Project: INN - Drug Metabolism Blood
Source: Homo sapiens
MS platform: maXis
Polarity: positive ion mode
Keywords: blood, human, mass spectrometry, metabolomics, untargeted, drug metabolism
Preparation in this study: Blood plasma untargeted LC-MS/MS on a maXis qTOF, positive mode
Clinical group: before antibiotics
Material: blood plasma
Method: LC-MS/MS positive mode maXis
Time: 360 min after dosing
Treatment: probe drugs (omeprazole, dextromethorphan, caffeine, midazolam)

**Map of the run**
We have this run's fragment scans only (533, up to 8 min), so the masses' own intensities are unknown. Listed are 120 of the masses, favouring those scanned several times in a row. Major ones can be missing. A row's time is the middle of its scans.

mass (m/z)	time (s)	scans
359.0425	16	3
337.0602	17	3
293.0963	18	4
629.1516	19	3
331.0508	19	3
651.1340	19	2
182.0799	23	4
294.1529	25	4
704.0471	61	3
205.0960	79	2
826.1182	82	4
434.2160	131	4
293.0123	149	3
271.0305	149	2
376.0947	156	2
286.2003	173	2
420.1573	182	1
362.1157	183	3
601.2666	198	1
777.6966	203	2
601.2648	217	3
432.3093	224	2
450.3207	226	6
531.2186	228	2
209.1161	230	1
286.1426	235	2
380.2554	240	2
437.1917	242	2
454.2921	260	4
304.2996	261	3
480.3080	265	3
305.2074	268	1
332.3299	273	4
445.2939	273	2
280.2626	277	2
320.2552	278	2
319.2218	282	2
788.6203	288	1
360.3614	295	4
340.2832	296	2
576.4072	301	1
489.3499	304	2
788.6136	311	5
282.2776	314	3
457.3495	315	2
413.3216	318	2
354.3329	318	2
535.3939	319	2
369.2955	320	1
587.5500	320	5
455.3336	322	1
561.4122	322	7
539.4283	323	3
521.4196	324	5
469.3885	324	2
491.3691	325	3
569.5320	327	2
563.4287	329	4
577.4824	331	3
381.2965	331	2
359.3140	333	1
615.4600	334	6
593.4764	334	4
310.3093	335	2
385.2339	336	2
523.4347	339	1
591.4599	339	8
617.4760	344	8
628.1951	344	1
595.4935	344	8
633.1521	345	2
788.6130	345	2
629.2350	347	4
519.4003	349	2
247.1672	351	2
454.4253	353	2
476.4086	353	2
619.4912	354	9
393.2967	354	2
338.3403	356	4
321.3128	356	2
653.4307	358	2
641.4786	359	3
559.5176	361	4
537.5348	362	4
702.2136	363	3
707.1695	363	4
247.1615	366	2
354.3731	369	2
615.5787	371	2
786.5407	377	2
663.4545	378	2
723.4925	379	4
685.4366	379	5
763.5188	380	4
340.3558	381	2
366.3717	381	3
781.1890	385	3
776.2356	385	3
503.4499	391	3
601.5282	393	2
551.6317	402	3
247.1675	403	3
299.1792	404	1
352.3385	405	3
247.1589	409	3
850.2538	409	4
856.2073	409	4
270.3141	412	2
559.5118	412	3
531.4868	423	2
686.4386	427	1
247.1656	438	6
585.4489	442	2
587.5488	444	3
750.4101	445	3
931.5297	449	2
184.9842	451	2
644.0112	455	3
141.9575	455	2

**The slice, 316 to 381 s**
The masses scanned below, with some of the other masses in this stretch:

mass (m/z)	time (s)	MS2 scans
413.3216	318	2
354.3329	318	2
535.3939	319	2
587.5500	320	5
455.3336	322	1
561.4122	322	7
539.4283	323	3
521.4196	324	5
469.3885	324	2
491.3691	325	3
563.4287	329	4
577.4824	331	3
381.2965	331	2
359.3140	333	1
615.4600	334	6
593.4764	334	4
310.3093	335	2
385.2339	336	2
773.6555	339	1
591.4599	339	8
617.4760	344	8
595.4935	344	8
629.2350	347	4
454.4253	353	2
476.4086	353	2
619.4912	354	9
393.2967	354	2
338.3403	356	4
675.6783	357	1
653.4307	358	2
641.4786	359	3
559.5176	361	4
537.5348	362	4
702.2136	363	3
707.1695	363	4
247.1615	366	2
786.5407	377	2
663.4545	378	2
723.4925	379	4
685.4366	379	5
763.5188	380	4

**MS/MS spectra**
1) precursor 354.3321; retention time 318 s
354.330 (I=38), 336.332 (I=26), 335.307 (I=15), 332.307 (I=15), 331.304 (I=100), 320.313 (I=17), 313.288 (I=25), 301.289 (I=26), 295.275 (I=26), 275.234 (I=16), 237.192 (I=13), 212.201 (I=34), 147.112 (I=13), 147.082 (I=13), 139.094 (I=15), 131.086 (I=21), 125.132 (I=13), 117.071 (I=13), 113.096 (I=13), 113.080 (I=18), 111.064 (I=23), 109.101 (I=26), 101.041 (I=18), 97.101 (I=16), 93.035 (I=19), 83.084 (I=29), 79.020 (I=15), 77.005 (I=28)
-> Low-mass fragments fit 125.132 C9H17+, 97.101 C7H13+, 83.084 C6H11+. No confident formula. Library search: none.

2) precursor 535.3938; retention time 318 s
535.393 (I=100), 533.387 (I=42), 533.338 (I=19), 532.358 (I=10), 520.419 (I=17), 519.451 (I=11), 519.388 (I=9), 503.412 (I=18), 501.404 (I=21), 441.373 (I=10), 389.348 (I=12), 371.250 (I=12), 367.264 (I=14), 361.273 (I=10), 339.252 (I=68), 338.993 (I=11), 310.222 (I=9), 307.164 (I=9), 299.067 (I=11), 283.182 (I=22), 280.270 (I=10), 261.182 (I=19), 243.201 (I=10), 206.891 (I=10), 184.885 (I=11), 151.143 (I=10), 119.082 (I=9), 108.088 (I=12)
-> Ion formula probably C32H55O6+. This scan alone may not settle the call.

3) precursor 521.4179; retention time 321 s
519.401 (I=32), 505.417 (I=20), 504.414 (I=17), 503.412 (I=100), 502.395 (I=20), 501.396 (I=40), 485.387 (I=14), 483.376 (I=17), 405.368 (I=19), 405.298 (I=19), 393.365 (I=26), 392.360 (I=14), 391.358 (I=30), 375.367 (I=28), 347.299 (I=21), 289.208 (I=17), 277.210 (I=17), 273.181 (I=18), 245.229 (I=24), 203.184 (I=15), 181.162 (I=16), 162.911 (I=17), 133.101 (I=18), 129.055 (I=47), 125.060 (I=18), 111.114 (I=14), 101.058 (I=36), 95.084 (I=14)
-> Ion formula probably C32H57O5+. This scan alone may not settle the call.

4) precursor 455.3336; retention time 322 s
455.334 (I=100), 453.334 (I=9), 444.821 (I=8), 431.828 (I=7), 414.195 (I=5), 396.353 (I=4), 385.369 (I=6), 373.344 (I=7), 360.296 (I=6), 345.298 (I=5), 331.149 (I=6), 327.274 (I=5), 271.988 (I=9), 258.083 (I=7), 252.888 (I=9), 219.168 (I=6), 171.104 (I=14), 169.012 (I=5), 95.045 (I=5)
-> Ion formula probably C24H48NaO6+. Another ion of the same compound would help confirm this.

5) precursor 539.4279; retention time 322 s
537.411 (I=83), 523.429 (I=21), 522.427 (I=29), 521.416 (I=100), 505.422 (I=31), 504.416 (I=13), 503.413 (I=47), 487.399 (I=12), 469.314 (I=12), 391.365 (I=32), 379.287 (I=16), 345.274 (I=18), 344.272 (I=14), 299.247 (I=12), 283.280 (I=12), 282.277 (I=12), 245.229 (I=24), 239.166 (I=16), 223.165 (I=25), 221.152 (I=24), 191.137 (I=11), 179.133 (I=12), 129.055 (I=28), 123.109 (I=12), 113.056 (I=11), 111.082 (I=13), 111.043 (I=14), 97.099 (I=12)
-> Ion formula probably C32H59O6+. This scan alone may not settle the call.

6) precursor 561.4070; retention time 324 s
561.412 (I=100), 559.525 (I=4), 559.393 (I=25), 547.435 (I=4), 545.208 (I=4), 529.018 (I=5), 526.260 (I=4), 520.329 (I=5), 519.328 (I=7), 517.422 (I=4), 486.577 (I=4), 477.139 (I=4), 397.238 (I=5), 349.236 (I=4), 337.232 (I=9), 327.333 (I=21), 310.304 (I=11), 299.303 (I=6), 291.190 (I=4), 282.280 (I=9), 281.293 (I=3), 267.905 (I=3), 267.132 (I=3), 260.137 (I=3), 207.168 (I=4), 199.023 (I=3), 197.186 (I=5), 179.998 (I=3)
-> Ion formula probably C32H58NaO6+. This scan alone may not settle the call.

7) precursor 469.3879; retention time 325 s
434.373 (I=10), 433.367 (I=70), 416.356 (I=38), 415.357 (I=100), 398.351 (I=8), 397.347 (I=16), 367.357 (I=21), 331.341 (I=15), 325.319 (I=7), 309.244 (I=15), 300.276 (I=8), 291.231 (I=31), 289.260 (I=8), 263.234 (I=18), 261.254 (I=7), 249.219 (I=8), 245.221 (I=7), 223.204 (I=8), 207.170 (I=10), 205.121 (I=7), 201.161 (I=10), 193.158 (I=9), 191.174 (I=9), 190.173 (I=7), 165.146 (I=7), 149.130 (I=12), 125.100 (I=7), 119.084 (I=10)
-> Ion formula probably C28H53O5+. This scan alone may not settle the call. Estimated probability 0.77.
Annotated peaks:
- 119.084 C9H11+
- 193.158 C13H21O+
- 201.161 C15H21+
- 205.121 C13H17O2+
- 223.204 C15H27O+
- 249.219 C17H29O+
- 263.234 C18H31O+
- 309.244 C19H33O3+
- 367.357 C24H47O2+
- 397.347 C28H45O+
- 415.357 C28H47O2+ (3 H2O lost)
- 433.367 C28H49O3+ (2 H2O lost)

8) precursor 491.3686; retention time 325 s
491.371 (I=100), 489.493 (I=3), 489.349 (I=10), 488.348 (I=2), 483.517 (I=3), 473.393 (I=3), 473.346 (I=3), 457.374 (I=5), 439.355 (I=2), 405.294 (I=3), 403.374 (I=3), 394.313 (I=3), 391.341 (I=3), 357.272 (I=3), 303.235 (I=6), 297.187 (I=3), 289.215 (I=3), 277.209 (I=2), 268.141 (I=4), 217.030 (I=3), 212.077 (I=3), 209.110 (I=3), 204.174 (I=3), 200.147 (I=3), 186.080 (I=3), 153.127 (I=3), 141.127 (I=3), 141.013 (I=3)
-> Ion formula probably C30H51O5+. This scan alone may not settle the call.

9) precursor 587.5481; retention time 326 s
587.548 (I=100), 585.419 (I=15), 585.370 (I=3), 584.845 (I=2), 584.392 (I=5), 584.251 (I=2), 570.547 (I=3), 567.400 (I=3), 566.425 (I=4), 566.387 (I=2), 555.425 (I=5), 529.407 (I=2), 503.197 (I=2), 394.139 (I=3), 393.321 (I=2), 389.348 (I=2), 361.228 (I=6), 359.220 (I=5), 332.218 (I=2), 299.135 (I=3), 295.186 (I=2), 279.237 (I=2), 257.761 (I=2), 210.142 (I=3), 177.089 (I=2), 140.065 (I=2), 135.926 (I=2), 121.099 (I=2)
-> Composition C36H72N2NaO2+; not identified further. Another ion of the same compound would help confirm this.

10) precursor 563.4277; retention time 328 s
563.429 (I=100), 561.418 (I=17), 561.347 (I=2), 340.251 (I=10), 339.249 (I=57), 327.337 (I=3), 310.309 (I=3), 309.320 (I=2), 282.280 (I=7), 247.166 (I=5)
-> Likely formula C32H60O6 ([M+Na]+, ion C32H60NaO6+). This scan alone may not settle the call. Estimated probability 0.71.

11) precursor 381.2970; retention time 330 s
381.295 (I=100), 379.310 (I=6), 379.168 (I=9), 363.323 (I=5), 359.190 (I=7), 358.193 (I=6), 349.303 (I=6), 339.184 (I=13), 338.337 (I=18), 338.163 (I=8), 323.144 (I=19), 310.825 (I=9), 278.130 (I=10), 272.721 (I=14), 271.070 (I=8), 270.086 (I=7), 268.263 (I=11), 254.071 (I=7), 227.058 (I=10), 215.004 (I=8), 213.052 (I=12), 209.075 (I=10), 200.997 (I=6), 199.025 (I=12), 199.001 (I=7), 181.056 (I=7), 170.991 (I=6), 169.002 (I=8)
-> Composition C21H42NaO4+; not identified further. Another ion of the same compound would help confirm this.

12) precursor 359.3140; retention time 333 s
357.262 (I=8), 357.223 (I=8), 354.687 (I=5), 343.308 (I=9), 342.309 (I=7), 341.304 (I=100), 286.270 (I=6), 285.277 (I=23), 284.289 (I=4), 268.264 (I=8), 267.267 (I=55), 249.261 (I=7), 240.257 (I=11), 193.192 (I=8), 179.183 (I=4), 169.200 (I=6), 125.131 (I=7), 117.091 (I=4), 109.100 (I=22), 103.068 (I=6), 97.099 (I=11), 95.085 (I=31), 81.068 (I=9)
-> Likely the lipid MG 18:0 (C21H42O4, [M+H]+). Estimated probability 0.72.
Annotated peaks:
- 95.085 C7H11+
- 109.100 C8H13+
- 125.131 C9H17+
- 267.267 C18H35O+ (C3H8O3 lost)
- 285.277 C18H37O2+ (C3H6O2 lost)
- 341.304 C21H41O3+ (H2O lost)

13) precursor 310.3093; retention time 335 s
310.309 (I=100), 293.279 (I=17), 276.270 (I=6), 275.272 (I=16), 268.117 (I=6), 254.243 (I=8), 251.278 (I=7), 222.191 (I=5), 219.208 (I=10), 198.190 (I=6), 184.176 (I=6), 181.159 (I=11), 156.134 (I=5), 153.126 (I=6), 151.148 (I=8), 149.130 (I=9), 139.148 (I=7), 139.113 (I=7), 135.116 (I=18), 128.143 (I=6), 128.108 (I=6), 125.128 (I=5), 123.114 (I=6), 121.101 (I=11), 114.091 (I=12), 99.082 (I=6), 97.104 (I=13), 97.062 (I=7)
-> Likely the lipid FA 20:1 amide (C20H39NO, [M+H]+). Estimated probability 0.76.
Annotated peaks:
- 99.082 C6H11O+
- 114.091 C6H12NO+
- 121.101 C9H13+
- 128.108 C7H14NO+
- 128.143 C8H18N+
- 135.116 C10H15+
- 139.113 C9H15O+
- 139.148 C10H19+
- 151.148 C11H19+
- 153.126 C10H17O+
- 181.159 C12H21O+
- 275.272 C20H35+ (H2O + NH3 lost)
- 276.270 C19H34N+
- 310.309 C20H40NO+ precursor

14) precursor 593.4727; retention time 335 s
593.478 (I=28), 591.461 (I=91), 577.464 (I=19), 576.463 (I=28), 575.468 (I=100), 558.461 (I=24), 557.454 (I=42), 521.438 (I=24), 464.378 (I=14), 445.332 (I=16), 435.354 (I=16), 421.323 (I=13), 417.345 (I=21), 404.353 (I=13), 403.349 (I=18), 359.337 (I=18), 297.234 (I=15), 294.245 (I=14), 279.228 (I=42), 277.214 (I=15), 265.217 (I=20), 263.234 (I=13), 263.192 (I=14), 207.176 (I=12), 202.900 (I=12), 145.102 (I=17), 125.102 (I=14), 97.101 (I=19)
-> Composition C36H65O6+; not identified further. This scan alone may not settle the call.

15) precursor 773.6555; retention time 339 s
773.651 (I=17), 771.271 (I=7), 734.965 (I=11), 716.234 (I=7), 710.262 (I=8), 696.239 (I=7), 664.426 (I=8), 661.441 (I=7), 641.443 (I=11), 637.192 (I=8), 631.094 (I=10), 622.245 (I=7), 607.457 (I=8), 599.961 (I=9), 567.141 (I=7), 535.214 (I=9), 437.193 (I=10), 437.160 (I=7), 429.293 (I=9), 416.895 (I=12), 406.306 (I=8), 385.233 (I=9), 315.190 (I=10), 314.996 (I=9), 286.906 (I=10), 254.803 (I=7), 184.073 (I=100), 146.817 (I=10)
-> Lipid: SM 39:1;O2 (C44H89N2O6P, [M+H]+).
Annotated peaks:
- 184.073 C5H15NO4P+
- 773.651 C44H90N2O6P+ precursor

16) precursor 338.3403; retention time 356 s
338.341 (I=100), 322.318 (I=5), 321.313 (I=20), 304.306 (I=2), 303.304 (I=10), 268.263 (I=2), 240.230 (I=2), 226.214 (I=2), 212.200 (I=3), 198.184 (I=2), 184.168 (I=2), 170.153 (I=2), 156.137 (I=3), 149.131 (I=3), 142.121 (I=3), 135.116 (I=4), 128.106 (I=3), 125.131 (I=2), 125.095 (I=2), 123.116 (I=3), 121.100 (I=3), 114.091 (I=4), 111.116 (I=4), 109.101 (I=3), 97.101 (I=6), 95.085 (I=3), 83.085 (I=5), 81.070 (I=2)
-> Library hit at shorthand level: FA 22:1 amide | C22H43NO | [M+H]+.
Annotated peaks:
- 81.070 C6H9+
- 83.085 C6H11+
- 95.085 C7H11+
- 97.101 C7H13+
- 109.101 C8H13+
- 111.116 C8H15+
- 114.091 C6H12NO+
- 121.100 C9H13+
- 123.116 C9H15+
- 125.095 C8H13O+
- 125.131 C9H17+
- 128.106 C7H14NO+
- 135.116 C10H15+
- 142.121 C8H16NO+
- 149.131 C11H17+
- 156.137 C9H18NO+
- 170.153 C10H20NO+
- 184.168 C11H22NO+
- 198.184 C12H24NO+
- 212.200 C13H26NO+
- 226.214 C14H28NO+
- 240.230 C15H30NO+ (C7H14 lost)
- 268.263 C17H34NO+ (C5H10 lost)
- 303.304 C22H39+ (H2O + NH3 lost)
- 321.313 C22H41O+ (NH3 lost)
- 338.341 C22H44NO+ precursor

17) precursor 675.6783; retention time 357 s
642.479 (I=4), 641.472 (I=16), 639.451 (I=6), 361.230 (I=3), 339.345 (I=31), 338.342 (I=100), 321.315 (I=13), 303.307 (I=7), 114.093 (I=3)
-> Elutes with scan 16, and the two masses fit one molecule, C22H43NO, as [M+H]+ there and [2M+H]+ here. That would make the ion C44H87N2O2+.
Annotated peaks:
- 303.307 C22H39+
- 321.315 C22H41O+
- 338.342 C22H44NO+

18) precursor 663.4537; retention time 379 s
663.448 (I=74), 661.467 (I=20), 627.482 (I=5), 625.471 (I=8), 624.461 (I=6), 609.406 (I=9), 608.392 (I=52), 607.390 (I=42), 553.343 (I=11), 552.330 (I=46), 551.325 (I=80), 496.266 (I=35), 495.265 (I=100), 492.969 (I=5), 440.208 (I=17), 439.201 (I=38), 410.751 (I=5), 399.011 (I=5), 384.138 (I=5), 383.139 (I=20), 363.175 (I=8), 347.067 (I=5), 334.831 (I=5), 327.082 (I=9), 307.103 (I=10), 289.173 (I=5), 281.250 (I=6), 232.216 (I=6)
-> Formula C42H63O4P, ion [M+H]+. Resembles Tris(2,4-di-tert-butylphenyl)phosphate (CC(C)(C)c1cc(C(C)(C)C)ccc1OP(=O)(Oc1ccc(C(C)(C)C)cc1C(C)(C)C)Oc1ccc(C(C)(C)C)cc1C(C)(C)C) but not peak for peak; possibly an isomer.
Annotated peaks:
- 383.139 C22H24O4P+
- 439.201 C26H32O4P+
- 495.265 C30H40O4P+
- 551.325 C34H48O4P+
- 607.390 C38H56O4P+ (C4H8 lost)
- 663.448 C42H64O4P+ precursor

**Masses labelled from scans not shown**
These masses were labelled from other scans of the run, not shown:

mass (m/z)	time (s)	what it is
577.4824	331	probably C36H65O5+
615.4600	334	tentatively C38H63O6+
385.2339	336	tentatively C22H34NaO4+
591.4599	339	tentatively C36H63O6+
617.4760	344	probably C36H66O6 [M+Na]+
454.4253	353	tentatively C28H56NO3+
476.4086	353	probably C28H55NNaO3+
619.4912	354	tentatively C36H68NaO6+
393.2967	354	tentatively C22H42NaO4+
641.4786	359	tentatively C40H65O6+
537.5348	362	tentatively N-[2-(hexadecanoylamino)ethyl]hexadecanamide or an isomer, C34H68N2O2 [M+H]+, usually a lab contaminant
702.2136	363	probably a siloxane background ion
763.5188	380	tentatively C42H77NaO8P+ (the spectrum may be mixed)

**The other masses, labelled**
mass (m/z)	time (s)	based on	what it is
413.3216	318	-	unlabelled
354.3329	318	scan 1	unlabelled
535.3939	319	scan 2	tentatively C32H55O6+
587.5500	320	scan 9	probably C36H72N2NaO2+
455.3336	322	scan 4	tentatively C24H48NaO6+
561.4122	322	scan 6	tentatively C32H58NaO6+
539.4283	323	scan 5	tentatively C32H59O6+
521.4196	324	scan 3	tentatively C32H57O5+
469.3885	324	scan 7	tentatively C28H53O5+
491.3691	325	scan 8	tentatively C30H51O5+
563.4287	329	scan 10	probably C32H60O6 [M+Na]+
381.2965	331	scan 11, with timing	probably [M+Na]+ of the molecule that gives 359.3140 (likely MG 18:0)
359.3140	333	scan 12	likely MG 18:0, C21H42O4 [M+H]+
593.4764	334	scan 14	probably C36H65O6+
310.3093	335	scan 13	likely FA 20:1 amide, C20H39NO [M+H]+
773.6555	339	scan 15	SM 39:1;O2, C44H89N2O6P [M+H]+
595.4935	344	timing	probably [M+H]+ of the molecule that gives 617.4760 (C36H66O6)
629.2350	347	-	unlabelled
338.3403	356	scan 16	putatively FA 22:1 amide, C22H43NO [M+H]+, usually a lab contaminant
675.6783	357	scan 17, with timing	probably [2M+H]+ of the molecule that gives 338.3403 (putatively FA 22:1 amide), usually a lab contaminant
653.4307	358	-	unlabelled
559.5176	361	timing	probably [M+Na]+ of the molecule that gives 537.5348 (tentatively N-[2-(hexadecanoylamino)ethyl]hexadecanamide or an isomer), usually a lab contaminant
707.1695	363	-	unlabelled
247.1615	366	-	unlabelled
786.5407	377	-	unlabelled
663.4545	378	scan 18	tentatively Tris(2,4-di-tert-butylphenyl)phosphate or an isomer, C42H63O4P [M+H]+, usually a lab contaminant
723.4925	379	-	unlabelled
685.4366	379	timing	probably [M+Na]+ of the molecule that gives 663.4545 (tentatively Tris(2,4-di-tert-butylphenyl)phosphate or an isomer), usually a lab contaminant

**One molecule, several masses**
- At 333 s, 2 masses probably come from one molecule, likely MG 18:0 (C21H42O4): 359.3140 [M+H]+ and 381.2965 [M+Na]+.
- At 344 s, 2 masses probably come from one molecule, C36H66O6: 617.4760 [M+Na]+ and 595.4935 [M+H]+.
- At 356 s, 2 masses probably come from one molecule, putatively FA 22:1 amide (C22H43NO), usually a lab contaminant: 338.3403 [M+H]+ and 675.6783 [2M+H]+.
- At 362 s, 2 masses probably come from one molecule, tentatively N-[2-(hexadecanoylamino)ethyl]hexadecanamide or an isomer (C34H68N2O2), usually a lab contaminant: 537.5348 [M+H]+ and 559.5176 [M+Na]+.
- At 378 s, 2 masses probably come from one molecule, tentatively Tris(2,4-di-tert-butylphenyl)phosphate or an isomer (C42H63O4P), usually a lab contaminant: 663.4545 [M+H]+ and 685.4366 [M+Na]+.